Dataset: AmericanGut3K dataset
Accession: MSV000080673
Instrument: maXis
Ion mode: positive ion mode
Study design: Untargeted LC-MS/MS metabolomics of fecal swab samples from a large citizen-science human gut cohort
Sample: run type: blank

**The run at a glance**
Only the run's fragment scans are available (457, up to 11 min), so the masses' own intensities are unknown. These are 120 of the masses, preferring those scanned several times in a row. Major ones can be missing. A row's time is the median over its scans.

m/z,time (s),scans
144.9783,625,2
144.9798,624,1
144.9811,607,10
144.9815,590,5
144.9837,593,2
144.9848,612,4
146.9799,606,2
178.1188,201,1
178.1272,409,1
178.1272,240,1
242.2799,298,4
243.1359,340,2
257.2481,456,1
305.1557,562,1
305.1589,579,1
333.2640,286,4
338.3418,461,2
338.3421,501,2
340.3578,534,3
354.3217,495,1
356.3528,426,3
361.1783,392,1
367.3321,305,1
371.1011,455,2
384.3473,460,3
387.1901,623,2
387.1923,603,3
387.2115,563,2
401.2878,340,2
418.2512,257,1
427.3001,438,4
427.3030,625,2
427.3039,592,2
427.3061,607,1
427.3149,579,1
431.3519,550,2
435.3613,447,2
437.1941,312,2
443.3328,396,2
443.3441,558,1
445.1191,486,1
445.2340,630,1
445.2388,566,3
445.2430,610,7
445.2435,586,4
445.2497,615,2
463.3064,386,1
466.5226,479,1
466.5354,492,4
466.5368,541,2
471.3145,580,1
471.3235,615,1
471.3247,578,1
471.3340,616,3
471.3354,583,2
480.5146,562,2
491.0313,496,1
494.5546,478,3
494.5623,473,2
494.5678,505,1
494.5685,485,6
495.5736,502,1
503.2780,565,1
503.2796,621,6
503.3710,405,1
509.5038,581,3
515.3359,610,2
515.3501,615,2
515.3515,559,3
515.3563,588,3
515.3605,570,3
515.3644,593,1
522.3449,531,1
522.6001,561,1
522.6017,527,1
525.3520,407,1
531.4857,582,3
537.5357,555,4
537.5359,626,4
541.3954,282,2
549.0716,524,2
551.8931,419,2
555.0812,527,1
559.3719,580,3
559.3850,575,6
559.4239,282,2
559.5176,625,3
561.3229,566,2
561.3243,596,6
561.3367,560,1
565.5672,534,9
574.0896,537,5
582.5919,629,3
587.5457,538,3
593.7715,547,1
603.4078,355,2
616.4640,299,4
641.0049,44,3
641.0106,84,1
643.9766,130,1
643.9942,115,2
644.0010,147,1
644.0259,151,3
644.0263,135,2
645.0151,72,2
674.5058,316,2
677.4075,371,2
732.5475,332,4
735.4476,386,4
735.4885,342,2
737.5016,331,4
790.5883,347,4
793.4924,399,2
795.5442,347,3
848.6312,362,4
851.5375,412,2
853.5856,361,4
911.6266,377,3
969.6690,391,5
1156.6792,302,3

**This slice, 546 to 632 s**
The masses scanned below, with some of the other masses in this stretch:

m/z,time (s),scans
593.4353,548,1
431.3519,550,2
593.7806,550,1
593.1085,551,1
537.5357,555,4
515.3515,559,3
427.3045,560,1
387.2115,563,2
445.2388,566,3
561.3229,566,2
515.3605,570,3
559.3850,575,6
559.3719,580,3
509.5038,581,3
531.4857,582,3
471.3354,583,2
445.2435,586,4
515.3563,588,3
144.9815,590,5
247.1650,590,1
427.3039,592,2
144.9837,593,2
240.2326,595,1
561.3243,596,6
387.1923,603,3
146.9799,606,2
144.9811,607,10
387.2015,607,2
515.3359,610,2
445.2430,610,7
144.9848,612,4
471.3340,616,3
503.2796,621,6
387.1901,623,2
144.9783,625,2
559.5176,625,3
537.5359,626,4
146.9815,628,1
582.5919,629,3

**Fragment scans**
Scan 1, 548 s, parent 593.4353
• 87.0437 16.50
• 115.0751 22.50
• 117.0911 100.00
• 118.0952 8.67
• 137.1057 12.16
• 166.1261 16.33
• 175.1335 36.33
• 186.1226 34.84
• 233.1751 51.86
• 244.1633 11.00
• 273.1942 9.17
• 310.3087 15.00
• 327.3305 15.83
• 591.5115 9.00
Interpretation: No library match. No formula scored well. By mass alone: 117.0911 C6H13O2+, 87.0437 C4H7O2+.

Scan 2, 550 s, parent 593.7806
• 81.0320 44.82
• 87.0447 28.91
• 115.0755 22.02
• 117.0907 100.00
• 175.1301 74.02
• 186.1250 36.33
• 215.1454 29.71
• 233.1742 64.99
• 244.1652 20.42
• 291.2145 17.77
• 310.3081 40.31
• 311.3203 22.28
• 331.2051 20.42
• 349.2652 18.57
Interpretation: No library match. No formula scored well. By mass alone: 115.0755 C6H11O2+, 87.0447 C4H7O2+.

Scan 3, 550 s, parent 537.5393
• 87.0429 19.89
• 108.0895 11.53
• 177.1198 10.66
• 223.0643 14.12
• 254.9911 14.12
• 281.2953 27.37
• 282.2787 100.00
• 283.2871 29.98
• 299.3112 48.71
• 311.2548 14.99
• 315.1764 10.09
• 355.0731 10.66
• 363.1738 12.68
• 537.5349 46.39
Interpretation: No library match. No formula scored well. By mass alone: 87.0429 C4H7O2+.

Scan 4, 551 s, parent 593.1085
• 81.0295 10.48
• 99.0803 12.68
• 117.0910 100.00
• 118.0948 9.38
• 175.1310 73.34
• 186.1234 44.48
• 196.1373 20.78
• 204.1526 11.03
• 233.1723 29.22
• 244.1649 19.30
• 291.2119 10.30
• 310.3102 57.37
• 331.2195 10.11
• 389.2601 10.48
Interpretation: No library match. No formula scored well. By mass alone: 117.0910 C6H13O2+.

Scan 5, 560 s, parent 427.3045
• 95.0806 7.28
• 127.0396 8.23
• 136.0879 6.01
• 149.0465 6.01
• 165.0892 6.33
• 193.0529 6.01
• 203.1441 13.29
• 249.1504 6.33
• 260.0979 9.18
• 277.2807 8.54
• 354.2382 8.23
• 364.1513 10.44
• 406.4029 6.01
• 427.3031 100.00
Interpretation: Tentative composition C22H44NaO6+. A better scan would help confirm this.

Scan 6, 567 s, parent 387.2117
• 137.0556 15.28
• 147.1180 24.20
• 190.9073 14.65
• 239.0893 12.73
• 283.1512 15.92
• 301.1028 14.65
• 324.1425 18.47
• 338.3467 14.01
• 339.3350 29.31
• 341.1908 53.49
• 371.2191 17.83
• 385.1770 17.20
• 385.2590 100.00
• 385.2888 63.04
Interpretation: Tentative composition C22H31N2O2S+. A better scan would help confirm this.

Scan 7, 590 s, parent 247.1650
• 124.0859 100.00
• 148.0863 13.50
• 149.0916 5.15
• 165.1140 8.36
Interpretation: Tentative composition C12H19N6+. (p = 0.74)

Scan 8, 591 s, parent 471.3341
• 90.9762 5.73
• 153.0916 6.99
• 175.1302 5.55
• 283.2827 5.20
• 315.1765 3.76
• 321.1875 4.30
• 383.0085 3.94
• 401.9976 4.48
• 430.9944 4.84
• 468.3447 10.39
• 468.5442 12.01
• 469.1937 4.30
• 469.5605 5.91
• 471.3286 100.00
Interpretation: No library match. No formula scored well. By mass alone: 153.0916 C9H13O2+.

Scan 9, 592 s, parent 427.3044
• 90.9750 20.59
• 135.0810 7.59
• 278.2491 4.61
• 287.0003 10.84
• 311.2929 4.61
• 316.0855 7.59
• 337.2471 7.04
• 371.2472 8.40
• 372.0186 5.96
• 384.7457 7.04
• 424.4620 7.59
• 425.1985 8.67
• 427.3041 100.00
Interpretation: Tentative composition C25H39N4O2+. A better scan would help confirm this.

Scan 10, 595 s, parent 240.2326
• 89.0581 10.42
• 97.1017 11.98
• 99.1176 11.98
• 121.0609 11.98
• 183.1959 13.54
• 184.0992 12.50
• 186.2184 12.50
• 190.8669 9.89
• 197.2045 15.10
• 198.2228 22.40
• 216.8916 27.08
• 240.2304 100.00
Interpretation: Tentative composition C15H30NO+. A better scan would help confirm this.

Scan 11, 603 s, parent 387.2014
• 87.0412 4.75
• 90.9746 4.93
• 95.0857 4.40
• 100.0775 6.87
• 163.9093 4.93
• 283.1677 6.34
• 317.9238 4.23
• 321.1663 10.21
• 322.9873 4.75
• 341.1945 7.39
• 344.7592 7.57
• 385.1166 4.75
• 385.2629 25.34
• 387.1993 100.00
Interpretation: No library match. No formula scored well. Neutral losses: CH2O2 to 341.1945. By mass alone: 95.0857 C7H11+.

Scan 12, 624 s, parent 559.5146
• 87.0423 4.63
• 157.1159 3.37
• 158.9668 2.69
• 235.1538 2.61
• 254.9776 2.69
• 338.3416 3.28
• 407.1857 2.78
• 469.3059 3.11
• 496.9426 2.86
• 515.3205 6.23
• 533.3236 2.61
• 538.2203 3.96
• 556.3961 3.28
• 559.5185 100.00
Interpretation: Tentative composition C34H68N2NaO2+. Another ion of the same compound would help confirm this.

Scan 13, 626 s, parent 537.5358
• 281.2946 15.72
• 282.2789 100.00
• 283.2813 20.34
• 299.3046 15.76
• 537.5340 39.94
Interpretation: [M+H]+ of C34H68N2O2; a weak lead is N-[2-(hexadecanoylamino)ethyl]hexadecanamide, CCCCCCCCCCCCCCCC(=O)NCCNC(=O)CCCCCCCCCCCCCCC or something close to it. (p = 0.68)

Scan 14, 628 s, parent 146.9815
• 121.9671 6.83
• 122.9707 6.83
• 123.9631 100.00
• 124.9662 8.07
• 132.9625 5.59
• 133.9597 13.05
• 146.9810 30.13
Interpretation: Reads as inorganic or metal-containing ion. (p = 0.80)

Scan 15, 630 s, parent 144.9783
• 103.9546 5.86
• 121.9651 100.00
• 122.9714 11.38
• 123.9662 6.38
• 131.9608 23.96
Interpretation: Reads as inorganic or metal-containing ion. (p = 0.80)

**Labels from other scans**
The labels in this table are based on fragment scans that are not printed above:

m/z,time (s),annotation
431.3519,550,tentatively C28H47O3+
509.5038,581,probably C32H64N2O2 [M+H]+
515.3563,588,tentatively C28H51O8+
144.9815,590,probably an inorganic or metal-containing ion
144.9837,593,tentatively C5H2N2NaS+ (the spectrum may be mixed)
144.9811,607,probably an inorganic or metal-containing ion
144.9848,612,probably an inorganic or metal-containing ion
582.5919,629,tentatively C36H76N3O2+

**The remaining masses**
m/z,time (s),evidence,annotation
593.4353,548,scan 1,unknown
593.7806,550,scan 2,unknown
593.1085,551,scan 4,unknown
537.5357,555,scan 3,unknown
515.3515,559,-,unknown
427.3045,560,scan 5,tentatively C22H44NaO6+
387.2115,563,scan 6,tentatively C22H31N2O2S+
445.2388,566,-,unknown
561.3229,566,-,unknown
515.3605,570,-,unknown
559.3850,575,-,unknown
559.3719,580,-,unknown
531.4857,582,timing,probably [M+Na]+ of the molecule that gives 509.5038 (C32H64N2O2)
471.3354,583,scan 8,unknown
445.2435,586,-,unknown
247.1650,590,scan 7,tentatively C12H19N6+
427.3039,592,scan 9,tentatively C25H39N4O2+
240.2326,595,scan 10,tentatively C15H30NO+
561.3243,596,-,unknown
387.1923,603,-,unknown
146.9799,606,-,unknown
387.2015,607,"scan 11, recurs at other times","unknown (perhaps background, or a peak's tail)"
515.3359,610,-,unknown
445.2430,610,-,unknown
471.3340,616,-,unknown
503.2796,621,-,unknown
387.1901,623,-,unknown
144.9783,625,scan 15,probably an inorganic or metal-containing ion
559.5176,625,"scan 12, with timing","probably [M+Na]+ of the molecule that gives 537.5359 (tentatively N-[2-(hexadecanoylamino)ethyl]hexadecanamide or an isomer), usually a lab contaminant"
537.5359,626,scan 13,"tentatively N-[2-(hexadecanoylamino)ethyl]hexadecanamide or an isomer, C34H68N2O2 [M+H]+, usually a lab contaminant"
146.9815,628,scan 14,probably an inorganic or metal-containing ion

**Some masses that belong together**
- At 581 s, 2 masses probably come from one molecule, C32H64N2O2: 509.5038 [M+H]+ and 531.4857 [M+Na]+.
- At 626 s, 2 masses probably come from one molecule, tentatively N-[2-(hexadecanoylamino)ethyl]hexadecanamide or an isomer (C34H68N2O2), usually a lab contaminant: 537.5359 [M+H]+ and 559.5176 [M+Na]+.